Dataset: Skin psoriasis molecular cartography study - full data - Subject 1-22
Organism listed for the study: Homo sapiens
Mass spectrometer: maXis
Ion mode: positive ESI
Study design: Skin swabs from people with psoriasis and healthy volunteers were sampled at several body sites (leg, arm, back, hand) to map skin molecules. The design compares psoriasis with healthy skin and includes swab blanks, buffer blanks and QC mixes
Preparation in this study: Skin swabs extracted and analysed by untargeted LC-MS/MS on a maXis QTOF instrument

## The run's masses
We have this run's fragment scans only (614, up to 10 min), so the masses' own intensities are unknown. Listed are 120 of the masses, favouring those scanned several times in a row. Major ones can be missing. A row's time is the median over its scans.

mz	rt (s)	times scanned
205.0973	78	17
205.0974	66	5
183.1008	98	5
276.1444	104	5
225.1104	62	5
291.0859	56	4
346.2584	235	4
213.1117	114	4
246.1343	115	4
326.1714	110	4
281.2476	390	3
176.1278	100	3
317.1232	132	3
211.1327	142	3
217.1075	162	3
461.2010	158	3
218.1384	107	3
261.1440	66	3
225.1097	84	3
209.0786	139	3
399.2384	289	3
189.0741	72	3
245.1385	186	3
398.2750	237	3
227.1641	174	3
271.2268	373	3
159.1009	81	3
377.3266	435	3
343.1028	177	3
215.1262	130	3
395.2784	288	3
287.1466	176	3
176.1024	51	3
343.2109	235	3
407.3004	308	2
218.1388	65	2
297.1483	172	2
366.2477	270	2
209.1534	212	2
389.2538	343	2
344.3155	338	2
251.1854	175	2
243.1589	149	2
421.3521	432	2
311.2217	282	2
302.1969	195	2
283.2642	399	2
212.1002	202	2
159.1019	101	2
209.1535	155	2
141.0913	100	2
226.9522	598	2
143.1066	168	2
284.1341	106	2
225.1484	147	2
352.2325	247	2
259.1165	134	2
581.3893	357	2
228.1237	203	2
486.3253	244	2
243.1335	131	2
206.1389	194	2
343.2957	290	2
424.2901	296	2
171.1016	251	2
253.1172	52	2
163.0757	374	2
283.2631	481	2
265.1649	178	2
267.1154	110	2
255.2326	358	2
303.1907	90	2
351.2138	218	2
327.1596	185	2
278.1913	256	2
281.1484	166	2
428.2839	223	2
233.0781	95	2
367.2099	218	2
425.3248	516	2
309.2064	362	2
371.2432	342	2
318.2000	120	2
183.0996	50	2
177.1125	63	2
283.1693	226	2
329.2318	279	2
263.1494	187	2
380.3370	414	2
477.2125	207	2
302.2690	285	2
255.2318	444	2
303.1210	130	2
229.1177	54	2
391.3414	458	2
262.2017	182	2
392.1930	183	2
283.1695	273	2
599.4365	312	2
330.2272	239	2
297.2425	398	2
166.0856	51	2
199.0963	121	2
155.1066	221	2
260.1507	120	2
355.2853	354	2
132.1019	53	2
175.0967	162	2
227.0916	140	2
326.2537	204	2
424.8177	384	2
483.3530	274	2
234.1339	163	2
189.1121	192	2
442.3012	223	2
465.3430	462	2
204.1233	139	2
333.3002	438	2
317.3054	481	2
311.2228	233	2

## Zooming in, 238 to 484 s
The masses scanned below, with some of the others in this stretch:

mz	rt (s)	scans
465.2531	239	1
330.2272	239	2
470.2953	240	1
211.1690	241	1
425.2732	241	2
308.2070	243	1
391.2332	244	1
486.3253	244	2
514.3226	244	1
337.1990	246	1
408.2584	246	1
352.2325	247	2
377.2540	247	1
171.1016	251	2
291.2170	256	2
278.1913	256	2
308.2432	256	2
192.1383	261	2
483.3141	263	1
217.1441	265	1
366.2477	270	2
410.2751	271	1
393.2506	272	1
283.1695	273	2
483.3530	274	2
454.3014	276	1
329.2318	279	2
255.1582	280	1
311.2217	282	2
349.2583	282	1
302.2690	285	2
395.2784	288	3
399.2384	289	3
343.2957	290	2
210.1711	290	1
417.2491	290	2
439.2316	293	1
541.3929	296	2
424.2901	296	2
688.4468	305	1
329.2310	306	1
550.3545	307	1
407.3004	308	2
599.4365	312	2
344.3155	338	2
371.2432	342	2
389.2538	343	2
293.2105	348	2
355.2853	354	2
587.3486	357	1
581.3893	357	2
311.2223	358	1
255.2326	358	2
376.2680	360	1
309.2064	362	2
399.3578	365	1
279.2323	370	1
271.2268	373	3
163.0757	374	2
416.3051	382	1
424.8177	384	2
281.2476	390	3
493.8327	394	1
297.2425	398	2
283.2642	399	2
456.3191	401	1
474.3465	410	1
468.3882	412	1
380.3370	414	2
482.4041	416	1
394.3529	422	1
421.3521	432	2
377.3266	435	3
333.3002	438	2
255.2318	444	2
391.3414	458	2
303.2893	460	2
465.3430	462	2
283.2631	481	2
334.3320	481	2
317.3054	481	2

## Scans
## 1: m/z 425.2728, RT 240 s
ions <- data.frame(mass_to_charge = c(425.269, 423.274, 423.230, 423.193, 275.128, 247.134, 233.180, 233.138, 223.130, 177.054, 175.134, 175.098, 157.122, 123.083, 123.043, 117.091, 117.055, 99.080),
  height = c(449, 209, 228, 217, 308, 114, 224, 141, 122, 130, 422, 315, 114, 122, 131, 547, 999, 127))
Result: C20H41O9+; most likely C20H40O9 as [M+H]+. No structure assigned. A better scan would help confirm this. (p = 0.87).
Annotated peaks:
- 99.080 C6H11O+
- 117.055 C5H9O3+
- 117.091 C6H13O2+
- 157.122 C9H17O2+
- 175.134 C9H19O3+
- 177.054 C10H9O3+
- 233.138 C11H21O5+
Chance of each structure for C20H40O9 [M+H]+:
- CC(O)COC(C)COC(C)COC(C)COC(C)COC(C)COCC(=O)O (in silico): 0.12
- not listed: 0.88

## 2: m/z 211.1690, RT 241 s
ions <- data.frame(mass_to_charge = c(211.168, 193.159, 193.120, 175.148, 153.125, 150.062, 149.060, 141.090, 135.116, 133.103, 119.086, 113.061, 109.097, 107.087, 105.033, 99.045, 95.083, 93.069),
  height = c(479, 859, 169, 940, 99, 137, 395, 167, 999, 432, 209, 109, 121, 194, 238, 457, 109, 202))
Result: C13H23O2+; most likely C13H22O2 as [M+H]+. No structure assigned. (p = 0.87).
Annotated peaks:
- 93.069 C7H9+
- 99.045 C5H7O2+
- 135.116 C10H15+ (loss of C3H8O2)
- 141.090 C8H13O2+ (loss of C5H10)
- 175.148 C13H19+ (loss of 2 H2O)
- 193.159 C13H21O+ (loss of H2O)
- 211.168 precursor

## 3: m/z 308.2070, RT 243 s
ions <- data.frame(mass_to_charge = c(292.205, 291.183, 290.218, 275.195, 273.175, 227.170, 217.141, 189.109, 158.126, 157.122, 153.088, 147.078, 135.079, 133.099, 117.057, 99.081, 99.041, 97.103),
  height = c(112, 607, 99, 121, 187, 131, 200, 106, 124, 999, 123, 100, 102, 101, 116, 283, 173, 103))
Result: The ion is C14H30NO6+. A better scan would help confirm this.

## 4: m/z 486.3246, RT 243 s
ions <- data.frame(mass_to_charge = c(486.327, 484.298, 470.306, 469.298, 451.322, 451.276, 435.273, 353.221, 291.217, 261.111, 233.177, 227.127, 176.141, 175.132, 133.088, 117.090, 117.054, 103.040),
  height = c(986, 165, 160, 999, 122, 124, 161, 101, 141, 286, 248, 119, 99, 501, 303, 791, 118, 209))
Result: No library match. Ranked ion formulas (unconfirmed): C26H48NO5S+ 0.51; C22H48NO10+ 0.13; C29H44NO5+ 0.13. If right, neutral C26H44O5S, [M+NH4]+. Under C26H48NO5S+: peaks explained: 469.298 C26H45O5S+, 291.217 C15H31O5+, 261.111 C15H17O4+, 227.127 C12H19O4+, 175.132 C9H19O3+, 117.090 C6H13O2+, 117.054 C5H9O3+, 103.040 C4H7O3+. Mass differences fit NH3 to 469.298.

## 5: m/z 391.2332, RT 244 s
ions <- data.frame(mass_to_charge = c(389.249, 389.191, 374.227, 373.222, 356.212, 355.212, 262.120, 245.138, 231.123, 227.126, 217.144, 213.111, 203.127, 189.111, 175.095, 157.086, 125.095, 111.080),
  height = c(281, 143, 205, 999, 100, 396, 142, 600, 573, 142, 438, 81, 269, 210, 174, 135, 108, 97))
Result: Best ion formula, uncertain: C19H35O8+.
Annotated peaks:
- 111.080 C7H11O+
- 125.095 C8H13O+
- 157.086 C8H13O3+
- 189.111 C9H17O4+
- 203.127 C10H19O4+
- 213.111 C11H17O4+
- 217.144 C11H21O4+
- 231.123 C11H19O5+
- 245.138 C12H21O5+
- 355.212 C19H31O6+ (loss of 2 H2O)
- 373.222 C19H33O7+ (loss of H2O)

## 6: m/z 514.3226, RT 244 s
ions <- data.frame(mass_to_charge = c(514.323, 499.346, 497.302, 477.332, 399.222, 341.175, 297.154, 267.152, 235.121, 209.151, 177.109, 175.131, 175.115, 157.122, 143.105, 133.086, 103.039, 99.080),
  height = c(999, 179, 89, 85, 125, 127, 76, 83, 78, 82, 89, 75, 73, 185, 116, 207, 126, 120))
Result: Best ion formula, uncertain: C23H48NO11+. A better scan would help confirm this.

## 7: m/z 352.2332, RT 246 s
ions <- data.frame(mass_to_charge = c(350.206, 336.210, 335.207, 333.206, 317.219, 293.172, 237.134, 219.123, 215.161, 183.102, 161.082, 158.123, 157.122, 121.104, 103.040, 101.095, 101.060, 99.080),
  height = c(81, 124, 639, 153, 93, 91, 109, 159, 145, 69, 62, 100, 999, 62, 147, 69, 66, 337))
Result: C16H34NO7+; most likely C16H30O7 as [M+NH4]+. No structure assigned. (p = 0.93).
Annotated peaks:
- 99.080 C6H11O+
- 101.060 C5H9O2+
- 101.095 C6H13O+
- 103.040 C4H7O3+
- 157.122 C9H17O2+
- 183.102 C10H15O3+
- 219.123 C10H19O5+
- 237.134 C10H21O6+
- 335.207 C16H31O7+ (loss of NH3)

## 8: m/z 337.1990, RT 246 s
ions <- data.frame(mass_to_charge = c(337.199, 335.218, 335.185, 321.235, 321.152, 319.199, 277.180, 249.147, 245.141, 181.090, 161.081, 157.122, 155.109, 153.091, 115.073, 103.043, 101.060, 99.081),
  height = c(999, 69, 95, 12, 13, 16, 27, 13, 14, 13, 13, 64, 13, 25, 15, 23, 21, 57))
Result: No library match. Formula: undetermined. Mass differences fit C2H4O2 to 277.180. Low-mass fragments fit 99.081 C6H11O+.

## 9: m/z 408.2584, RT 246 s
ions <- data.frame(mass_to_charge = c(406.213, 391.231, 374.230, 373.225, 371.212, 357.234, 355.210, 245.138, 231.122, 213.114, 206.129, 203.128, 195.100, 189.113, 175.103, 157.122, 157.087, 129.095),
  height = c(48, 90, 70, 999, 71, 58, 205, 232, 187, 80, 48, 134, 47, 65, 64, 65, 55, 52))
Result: Best ion formula, uncertain: C19H38NO8+. A better scan would help confirm this.

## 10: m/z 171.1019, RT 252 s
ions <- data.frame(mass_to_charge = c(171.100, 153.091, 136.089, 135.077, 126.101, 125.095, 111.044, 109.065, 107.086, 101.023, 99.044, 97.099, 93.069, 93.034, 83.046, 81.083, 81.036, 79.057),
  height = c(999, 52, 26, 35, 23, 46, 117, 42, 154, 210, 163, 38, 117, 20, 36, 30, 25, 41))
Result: The ion is C9H15O3+. (p = 1.00).
Annotated peaks:
- 93.034 C6H5O+
- 93.069 C7H9+ (loss of C2H6O3)
- 99.044 C5H7O2+ (loss of C4H8O)
- 101.023 C4H5O3+ (loss of C5H10)
- 107.086 C8H11+ (loss of CH2O2 + H2O)
- 109.065 C7H9O+ (loss of C2H6O2)
- 111.044 C6H7O2+ (loss of C3H8O)
- 125.095 C8H13O+ (loss of CH2O2)
- 136.089 C9H12O+•
- 153.091 C9H13O2+ (loss of H2O)
- 171.100 precursor

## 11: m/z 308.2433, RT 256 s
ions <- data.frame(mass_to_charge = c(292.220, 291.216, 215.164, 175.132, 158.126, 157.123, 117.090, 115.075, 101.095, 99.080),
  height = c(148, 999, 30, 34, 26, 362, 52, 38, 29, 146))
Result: C15H34NO5+; most likely C15H30O5 as [M+NH4]+. No structure assigned. (p = 0.92).
Annotated peaks:
- 99.080 C6H11O+
- 117.090 C6H13O2+
- 157.123 C9H17O2+
- 291.216 C15H31O5+ (loss of NH3)
Chance of each structure for C15H30O5 [M+NH4]+:
- C=CCOCC(C)OCC(C)OCC(C)OCC(C)O: 0.14
- not listed: 0.86

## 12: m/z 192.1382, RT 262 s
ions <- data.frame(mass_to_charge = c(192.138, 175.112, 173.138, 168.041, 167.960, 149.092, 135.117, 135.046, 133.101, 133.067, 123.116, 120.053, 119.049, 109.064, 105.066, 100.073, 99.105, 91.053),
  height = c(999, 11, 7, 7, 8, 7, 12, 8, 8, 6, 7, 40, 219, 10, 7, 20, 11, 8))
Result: The ion is C12H18NO+. (p = 1.00). Likely class: Benzene and substituted derivatives.
Annotated peaks:
- 109.064 C7H9O+ (loss of C5H9N)
- 119.049 C8H7O+ (loss of C4H11N)
- 135.117 C10H15+ (loss of C2H3NO)
- 175.112 C12H15O+ (loss of NH3)
- 192.138 precursor

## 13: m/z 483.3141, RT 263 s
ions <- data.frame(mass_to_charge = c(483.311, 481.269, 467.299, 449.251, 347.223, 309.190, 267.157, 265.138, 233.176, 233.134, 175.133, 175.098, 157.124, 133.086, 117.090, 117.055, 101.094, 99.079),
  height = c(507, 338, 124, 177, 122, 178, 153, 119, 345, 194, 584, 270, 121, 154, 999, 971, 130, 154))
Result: C23H47O10+; most likely C23H46O10 as [M+H]+. No structure assigned. A better scan would help confirm this. (p = 0.91).
Annotated peaks:
- 117.055 C5H9O3+
- 117.090 C6H13O2+
- 133.086 C6H13O3+
- 175.133 C9H19O3+
- 233.134 C18H17+
- 233.176 C12H25O4+
- 309.190 C14H29O7+
- 483.311 precursor
Chance of each structure for C23H46O10 [M+H]+:
- CC(O)COC(C)COC(C)COC(C)COC(C)COC(C)COC(C)COCC(=O)O (in silico): 0.06
- CC(CO)OCC(C)OCC(C)OCC(C)OCC(C)OCC(C)OCC(C)OCC(=O)O (in silico): 0.04
- not listed: 0.90

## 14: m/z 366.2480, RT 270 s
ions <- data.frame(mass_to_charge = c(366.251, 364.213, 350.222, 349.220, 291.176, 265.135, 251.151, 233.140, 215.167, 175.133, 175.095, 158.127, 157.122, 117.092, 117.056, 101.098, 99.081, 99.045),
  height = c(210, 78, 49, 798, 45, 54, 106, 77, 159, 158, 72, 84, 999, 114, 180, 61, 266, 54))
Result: C17H36NO7+; most likely C17H32O7 as [M+NH4]+. No structure assigned. (p = 0.94).
Annotated peaks:
- 99.081 C6H11O+
- 117.092 C6H13O2+
- 157.122 C9H17O2+
- 175.095 C8H15O4+
- 175.133 C9H19O3+
- 215.167 C15H21N+•
- 233.140 C11H21O5+
- 251.151 C14H21NO3+•
- 349.220 C17H33O7+ (loss of NH3)
- 366.251 precursor

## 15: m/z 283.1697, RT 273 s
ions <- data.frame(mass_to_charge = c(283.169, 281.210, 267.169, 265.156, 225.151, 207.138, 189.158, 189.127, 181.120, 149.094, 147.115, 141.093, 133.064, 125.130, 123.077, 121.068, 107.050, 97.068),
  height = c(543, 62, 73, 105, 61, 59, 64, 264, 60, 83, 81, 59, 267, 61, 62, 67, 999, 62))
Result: The ion is C19H23O2+. (p = 0.97).
Annotated peaks:
- 107.050 C7H7O+
- 133.064 C9H9O+
- 189.127 C13H17O+ (loss of C6H6O)
- 207.138 C13H19O2+ (loss of C6H4)
- 283.169 precursor

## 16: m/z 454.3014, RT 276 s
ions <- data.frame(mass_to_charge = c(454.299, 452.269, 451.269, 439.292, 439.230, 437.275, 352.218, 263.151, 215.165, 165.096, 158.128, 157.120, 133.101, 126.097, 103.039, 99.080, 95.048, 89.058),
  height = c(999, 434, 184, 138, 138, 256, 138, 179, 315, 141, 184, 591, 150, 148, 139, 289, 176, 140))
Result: The ion is C21H44NO9+. A better scan would help confirm this.

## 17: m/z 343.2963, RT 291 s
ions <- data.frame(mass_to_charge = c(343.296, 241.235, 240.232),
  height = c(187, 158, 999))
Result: The ion is C19H39N2O3+. (p = 1.00). Likely class: Carboxylic acids and derivatives.
Annotated peaks:
- 240.232 C15H30NO+
- 343.296 precursor

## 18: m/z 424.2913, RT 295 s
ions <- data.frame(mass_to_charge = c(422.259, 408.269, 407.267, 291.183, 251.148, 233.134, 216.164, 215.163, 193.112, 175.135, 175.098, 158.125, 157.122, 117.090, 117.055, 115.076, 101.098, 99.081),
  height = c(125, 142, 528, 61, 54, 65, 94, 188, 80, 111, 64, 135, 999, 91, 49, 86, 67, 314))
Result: C20H42NO8+; most likely C20H38O8 as [M+NH4]+. No structure assigned. (p = 0.96).
Annotated peaks:
- 99.081 C6H11O+
- 115.076 C6H11O2+
- 117.055 C5H9O3+
- 117.090 C6H13O2+
- 157.122 C9H17O2+
- 175.135 C12H17N+•
- 215.163 C12H23O3+
- 251.148 C11H23O6+
- 407.267 C20H39O8+ (loss of NH3)

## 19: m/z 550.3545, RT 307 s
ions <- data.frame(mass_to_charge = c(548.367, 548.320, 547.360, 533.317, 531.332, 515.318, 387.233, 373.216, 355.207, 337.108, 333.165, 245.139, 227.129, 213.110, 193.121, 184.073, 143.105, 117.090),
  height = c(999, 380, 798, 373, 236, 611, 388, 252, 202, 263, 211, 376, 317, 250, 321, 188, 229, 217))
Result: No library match. Formula: undetermined. Mass differences fit H2O + NH3 to 515.318.

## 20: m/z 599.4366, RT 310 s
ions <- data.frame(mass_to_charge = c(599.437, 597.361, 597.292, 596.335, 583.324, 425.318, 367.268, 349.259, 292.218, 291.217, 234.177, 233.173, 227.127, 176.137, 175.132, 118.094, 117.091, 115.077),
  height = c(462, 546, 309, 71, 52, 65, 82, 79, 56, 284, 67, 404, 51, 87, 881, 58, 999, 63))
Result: [M+H]+ of C30H62O11: PPG (10), CC(O)COC(C)COC(C)COC(C)COC(C)COC(C)COC(C)COC(C)COC(C)COC(C)CO, or an isomer much like it. (p = 0.92). Likely class: Organooxygen compounds.
Annotated peaks:
- 117.091 C6H13O2+
- 175.132 C9H19O3+
- 227.127 C12H19O4+
- 233.173 C12H25O4+
- 291.217 C15H31O5+
- 349.259 C18H37O6+
- 367.268 C18H39O7+
- 599.437 precursor
Chance of each structure for C30H62O11 [M+H]+:
- PPG (10), CC(O)COC(C)COC(C)COC(C)COC(C)COC(C)COC(C)COC(C)COC(C)COC(C)CO: 0.42
- CC(O)COC(C)COC(C)COC(C)COC(C)COCC(C)OCC(C)OCC(C)OCC(C)OCC(C)O: 0.13
- not listed: 0.45

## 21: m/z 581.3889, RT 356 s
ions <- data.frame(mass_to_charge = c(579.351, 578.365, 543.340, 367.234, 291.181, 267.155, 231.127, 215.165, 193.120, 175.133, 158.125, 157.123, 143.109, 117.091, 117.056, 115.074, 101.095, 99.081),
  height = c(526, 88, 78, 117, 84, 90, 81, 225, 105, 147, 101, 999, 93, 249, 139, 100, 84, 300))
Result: Best ion formula, uncertain: C29H57O11+. (p = 0.61).
Annotated peaks:
- 99.081 C6H11O+
- 101.095 C6H13O+
- 115.074 C6H11O2+
- 117.091 C6H13O2+
- 157.123 C9H17O2+
- 175.133 C9H19O3+
- 215.165 C12H23O3+
- 291.181 C14H27O6+
- 367.234 C17H35O8+
Chance of each structure for C29H56O11 [M+H]+:
- CCCCCCC(=O)OCCOCCOCCOCCOCCOCCOCCOCCOC(=O)CCCCC: 0.14
- CCC(C)C(=O)OCCCOCCCOCCCOCCCOCCCOCCCOCCCOCCC(=O)O: 0.03
- not listed: 0.83

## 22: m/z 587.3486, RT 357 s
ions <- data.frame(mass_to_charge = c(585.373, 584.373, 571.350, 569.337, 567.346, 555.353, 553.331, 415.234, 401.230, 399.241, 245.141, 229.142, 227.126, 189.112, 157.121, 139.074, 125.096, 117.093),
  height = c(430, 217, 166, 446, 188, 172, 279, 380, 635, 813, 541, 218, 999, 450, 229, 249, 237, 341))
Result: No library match. Formula: undetermined. Mass differences fit H2O to 569.337.

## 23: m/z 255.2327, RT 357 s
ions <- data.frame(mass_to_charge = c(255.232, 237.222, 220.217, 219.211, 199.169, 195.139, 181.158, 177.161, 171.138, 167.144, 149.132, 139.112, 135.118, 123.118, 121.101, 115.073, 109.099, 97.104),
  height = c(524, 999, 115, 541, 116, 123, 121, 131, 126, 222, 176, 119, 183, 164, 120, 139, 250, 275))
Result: The ion is C16H31O2+. (p = 0.97).
Annotated peaks:
- 121.101 C9H13+
- 123.118 C9H15+
- 135.118 C10H15+
- 139.112 C9H15O+
- 167.144 C11H19O+ (loss of C5H12O)
- 171.138 C10H19O2+ (loss of C6H12)
- 181.158 C12H21O+ (loss of C4H10O)
- 199.169 C12H23O2+ (loss of C4H8)
- 219.211 C16H27+ (loss of 2 H2O)
- 237.222 C16H29O+ (loss of H2O)
- 255.232 precursor

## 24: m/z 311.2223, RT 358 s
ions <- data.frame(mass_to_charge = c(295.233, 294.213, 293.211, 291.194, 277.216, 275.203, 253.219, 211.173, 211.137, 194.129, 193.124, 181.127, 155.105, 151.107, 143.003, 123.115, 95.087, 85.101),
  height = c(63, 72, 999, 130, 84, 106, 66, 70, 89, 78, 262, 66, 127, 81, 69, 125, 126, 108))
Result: C18H31O4+; most likely C18H30O4 as [M+H]+. No structure assigned. (p = 0.77).
Annotated peaks:
- 85.101 C6H13+
- 193.124 C12H17O2+
- 293.211 C18H29O3+ (loss of H2O)

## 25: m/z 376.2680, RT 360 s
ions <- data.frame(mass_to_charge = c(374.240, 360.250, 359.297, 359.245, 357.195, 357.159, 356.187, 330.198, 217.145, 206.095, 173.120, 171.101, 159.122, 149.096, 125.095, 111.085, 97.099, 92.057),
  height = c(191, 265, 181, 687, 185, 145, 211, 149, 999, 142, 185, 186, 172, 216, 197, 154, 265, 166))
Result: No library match. Ranked ion formulas (unconfirmed): C19H38NO6+ 0.73. If right, neutral C19H34O6, [M+NH4]+. Under C19H38NO6+: fragments: 359.245 C19H35O6+, 217.145 C11H21O4+, 171.101 C9H15O3+, 149.096 C10H13O+, 125.095 C8H13O+.

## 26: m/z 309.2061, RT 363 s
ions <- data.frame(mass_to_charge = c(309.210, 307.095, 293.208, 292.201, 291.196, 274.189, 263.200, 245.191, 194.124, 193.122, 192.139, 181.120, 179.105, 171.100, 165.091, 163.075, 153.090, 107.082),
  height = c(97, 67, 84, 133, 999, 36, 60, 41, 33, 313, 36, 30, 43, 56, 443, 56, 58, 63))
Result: Tentatively the lipid FA 18:4;O2 (C18H28O4, [M+H]+). (p = 0.58).
Annotated peaks:
- 153.090 C9H13O2+
- 163.075 C10H11O2+
- 165.091 C10H13O2+
- 193.122 C12H17O2+
- 245.191 C17H25O+ (loss of CH2O2 + H2O)
- 263.200 C17H27O2+ (loss of CH2O2)
- 291.196 C18H27O3+ (loss of H2O)

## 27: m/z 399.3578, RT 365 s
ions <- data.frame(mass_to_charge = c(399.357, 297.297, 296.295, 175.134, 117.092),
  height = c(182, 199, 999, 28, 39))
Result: [M+H]+ of C23H46N2O3; probably pendecamaine, CCCCCCCCCCCCCCCC(=O)NCCC[N+](C)(C)CC(=O)[O-] or a near isomer. (p = 0.80). Likely class: Carboxylic acids and derivatives.
Annotated peaks:
- 296.295 C19H38NO+
- 399.357 precursor

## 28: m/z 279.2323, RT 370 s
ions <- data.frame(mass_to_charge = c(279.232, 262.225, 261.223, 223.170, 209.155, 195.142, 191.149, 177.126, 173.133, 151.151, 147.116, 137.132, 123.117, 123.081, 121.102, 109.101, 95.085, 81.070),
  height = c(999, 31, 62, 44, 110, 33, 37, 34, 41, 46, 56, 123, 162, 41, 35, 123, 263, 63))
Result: The ion is C18H31O2+. (p = 1.00). Likely class: Fatty Acyls.
Annotated peaks:
- 81.070 C6H9+
- 95.085 C7H11+
- 109.101 C8H13+
- 121.102 C9H13+
- 123.081 C8H11O+
- 123.117 C9H15+
- 137.132 C10H17+
- 147.116 C11H15+
- 177.126 C12H17O+
- 209.155 C13H21O2+ (loss of C5H10)
- 223.170 C14H23O2+ (loss of C4H8)
- 279.232 precursor

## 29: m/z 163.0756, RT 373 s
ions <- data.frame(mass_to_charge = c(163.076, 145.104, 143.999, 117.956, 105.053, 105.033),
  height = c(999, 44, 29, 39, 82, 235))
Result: C10H11O2+; most likely C10H10O2 as [M+H]+. No structure assigned. (p = 0.93).
Annotated peaks:
- 105.033 C7H5O+ (loss of C3H6O)
- 163.076 precursor

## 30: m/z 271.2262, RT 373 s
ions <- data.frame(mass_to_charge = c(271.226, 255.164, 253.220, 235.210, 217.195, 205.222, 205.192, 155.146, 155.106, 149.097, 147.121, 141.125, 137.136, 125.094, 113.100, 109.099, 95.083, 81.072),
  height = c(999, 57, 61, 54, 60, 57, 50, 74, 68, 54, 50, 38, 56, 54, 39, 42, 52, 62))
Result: The ion is C16H31O3+.

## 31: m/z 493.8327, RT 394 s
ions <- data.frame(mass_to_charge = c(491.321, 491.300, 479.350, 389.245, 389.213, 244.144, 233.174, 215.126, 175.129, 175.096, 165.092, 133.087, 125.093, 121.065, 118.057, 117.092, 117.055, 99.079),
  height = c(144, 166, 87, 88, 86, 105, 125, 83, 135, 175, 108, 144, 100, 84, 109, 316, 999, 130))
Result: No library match. Formula: undetermined. Low-mass fragments fit 165.092 C10H13O2+, 117.092 C6H13O2+, 117.055 C5H9O3+.

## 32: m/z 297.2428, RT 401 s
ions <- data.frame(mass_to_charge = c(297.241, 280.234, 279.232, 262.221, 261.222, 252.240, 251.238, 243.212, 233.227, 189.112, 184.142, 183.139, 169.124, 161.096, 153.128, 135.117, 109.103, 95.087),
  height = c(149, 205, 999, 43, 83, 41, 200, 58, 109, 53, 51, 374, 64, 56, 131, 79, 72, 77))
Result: The ion is C18H33O3+. (p = 1.00).
Annotated peaks:
- 95.087 C7H11+
- 135.117 C10H15+
- 153.128 C10H17O+
- 161.096 C11H13O+
- 183.139 C11H19O2+
- 233.227 C17H29+ (loss of CH2O2 + H2O)
- 243.212 C18H27+ (loss of 3 H2O)
- 251.238 C17H31O+ (loss of CH2O2)
- 261.222 C18H29O+ (loss of 2 H2O)
- 279.232 C18H31O2+ (loss of H2O)
- 297.241 precursor

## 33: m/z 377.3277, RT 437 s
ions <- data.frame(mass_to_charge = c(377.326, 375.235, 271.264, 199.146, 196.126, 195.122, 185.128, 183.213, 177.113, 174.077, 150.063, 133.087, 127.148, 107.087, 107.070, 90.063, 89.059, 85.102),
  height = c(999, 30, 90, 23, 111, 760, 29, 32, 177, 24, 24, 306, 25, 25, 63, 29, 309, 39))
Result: C21H45O5+; most likely C21H44O5 as [M+H]+. No structure assigned. (p = 0.95). Likely class: Organooxygen compounds.
Annotated peaks:
- 85.102 C6H13+
- 107.070 C4H11O3+
- 195.122 C8H19O5+
- 271.264 C17H35O2+
- 377.326 precursor
Chance of each structure for C21H44O5 [M+H]+:
- 2-[2-[2-(2-tridecoxyethoxy)ethoxy]ethoxy]ethanol, CCCCCCCCCCCCCOCCOCCOCCOCCO: 0.43
- 2-[2-[2-[2-(11-methyldodecoxy)ethoxy]ethoxy]ethoxy]ethanol, CC(C)CCCCCCCCCCOCCOCCOCCOCCO: 0.05
- not listed: 0.52

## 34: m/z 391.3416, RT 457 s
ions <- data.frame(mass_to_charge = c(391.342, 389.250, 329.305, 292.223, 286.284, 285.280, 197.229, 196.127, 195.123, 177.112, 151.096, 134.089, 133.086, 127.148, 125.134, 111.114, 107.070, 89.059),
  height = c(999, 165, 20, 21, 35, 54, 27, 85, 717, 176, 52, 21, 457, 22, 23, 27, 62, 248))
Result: C22H47O5+; most likely C22H46O5 as [M+H]+. No structure assigned. (p = 0.96). Likely class: Organooxygen compounds.
Annotated peaks:
- 107.070 C4H11O3+
- 151.096 C6H15O4+
- 195.123 C8H19O5+
- 285.280 C18H37O2+
- 391.342 precursor
Chance of each structure for C22H46O5 [M+H]+:
- 2-[2-[2-(2-tetradecoxyethoxy)ethoxy]ethoxy]ethanol, CCCCCCCCCCCCCCOCCOCCOCCOCCO: 0.48
- not listed: 0.52

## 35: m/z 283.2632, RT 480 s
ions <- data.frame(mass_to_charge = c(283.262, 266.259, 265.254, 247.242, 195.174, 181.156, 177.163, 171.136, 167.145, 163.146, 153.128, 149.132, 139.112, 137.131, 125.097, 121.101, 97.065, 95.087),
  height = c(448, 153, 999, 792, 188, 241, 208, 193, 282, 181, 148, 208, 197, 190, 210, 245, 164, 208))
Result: C18H35O2+; most likely C18H34O2 as [M+H]+. No structure assigned. (p = 0.99).
Annotated peaks:
- 97.065 C6H9O+
- 121.101 C9H13+
- 137.131 C10H17+
- 139.112 C9H15O+
- 149.132 C11H17+
- 153.128 C10H17O+
- 195.174 C13H23O+ (loss of C5H12O)
- 247.242 C18H31+ (loss of 2 H2O)
- 265.254 C18H33O+ (loss of H2O)
- 283.262 precursor

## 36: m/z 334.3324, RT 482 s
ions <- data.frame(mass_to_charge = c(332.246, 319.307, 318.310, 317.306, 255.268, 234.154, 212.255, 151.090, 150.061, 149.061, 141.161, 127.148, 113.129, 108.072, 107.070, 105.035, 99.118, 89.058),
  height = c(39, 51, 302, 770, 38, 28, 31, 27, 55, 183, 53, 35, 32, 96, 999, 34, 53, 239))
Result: C19H44NO3+; most likely C19H40O3 as [M+NH4]+. No structure assigned. (p = 0.92).
Annotated peaks:
- 99.118 C7H15+
- 107.070 C4H11O3+
- 317.306 C19H41O3+ (loss of NH3)

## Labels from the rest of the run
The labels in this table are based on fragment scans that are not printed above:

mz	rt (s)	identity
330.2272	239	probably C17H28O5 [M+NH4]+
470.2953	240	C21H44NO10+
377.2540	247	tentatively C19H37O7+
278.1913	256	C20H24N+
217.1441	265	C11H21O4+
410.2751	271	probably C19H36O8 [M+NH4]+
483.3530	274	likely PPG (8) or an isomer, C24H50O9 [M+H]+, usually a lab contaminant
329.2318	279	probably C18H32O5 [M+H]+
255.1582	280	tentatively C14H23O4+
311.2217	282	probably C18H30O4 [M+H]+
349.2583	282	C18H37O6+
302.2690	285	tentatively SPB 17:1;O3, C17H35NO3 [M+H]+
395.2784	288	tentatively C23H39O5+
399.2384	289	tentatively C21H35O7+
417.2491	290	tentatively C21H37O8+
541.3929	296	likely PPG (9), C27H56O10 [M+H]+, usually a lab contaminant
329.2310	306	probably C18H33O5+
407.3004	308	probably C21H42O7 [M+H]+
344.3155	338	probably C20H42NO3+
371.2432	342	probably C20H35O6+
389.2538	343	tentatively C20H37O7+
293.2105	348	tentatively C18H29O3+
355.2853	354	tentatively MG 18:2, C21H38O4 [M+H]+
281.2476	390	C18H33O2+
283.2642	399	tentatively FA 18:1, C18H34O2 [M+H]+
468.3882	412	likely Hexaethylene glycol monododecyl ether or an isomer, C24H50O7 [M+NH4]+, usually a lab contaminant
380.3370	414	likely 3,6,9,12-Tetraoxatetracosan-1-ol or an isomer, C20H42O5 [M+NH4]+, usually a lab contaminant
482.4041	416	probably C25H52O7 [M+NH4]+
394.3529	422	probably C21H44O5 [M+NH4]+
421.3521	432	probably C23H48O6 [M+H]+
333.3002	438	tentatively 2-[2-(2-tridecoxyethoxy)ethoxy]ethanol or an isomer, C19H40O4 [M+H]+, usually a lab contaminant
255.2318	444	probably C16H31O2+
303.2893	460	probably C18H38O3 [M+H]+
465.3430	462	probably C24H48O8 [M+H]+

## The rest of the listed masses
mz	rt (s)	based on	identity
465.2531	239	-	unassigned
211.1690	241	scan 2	probably C13H22O2 [M+H]+
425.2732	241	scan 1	probably C20H40O9 [M+H]+
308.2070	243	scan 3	probably C14H30NO6+
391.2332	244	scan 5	tentatively C19H35O8+
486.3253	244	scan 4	unassigned
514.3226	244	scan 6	tentatively C23H48NO11+
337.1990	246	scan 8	unassigned
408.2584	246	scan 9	tentatively C19H38NO8+
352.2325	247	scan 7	probably C16H30O7 [M+NH4]+
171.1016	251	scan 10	C9H15O3+
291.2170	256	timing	probably [M+H]+ of the molecule that gives 308.2432 (C15H30O5)
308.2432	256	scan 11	probably C15H30O5 [M+NH4]+
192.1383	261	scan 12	C12H18NO+
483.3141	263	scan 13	probably C23H46O10 [M+H]+
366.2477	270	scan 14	probably C17H32O7 [M+NH4]+
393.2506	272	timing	probably [M+H]+ of the molecule that gives 410.2751 (C19H36O8)
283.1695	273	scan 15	C19H23O2+
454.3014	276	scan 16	probably C21H44NO9+
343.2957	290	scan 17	C19H39N2O3+
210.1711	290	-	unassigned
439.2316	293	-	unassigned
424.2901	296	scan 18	probably C20H38O8 [M+NH4]+
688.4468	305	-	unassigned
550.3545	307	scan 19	unassigned
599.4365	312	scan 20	PPG (10) or an isomer, C30H62O11 [M+H]+, usually a lab contaminant
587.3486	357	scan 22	unassigned
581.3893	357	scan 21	tentatively C29H57O11+
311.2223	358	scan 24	probably C18H30O4 [M+H]+
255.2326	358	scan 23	C16H31O2+
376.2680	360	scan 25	unassigned
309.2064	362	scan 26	tentatively FA 18:4;O2, C18H28O4 [M+H]+
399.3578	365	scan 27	likely pendecamaine or an isomer, C23H46N2O3 [M+H]+, usually a lab contaminant
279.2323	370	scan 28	C18H31O2+
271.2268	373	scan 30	probably C16H31O3+
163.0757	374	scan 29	probably C10H10O2 [M+H]+
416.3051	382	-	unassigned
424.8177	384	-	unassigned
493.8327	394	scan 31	unassigned
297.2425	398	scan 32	C18H33O3+
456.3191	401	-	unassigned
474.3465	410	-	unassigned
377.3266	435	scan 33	probably C21H44O5 [M+H]+
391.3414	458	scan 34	probably C22H46O5 [M+H]+
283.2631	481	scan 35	probably C18H34O2 [M+H]+
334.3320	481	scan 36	probably C19H40O3 [M+NH4]+
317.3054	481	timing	probably [M+H]+ of the molecule that gives 334.3320 (C19H40O3)

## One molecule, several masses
- At 256 s, 2 masses probably come from one molecule, C15H30O5: 308.2432 [M+NH4]+ and 291.2170 [M+H]+.
- At 271 s, 2 masses probably come from one molecule, C19H36O8: 410.2751 [M+NH4]+ and 393.2506 [M+H]+.
- At 481 s, 2 masses probably come from one molecule, C19H40O3: 334.3320 [M+NH4]+ and 317.3054 [M+H]+.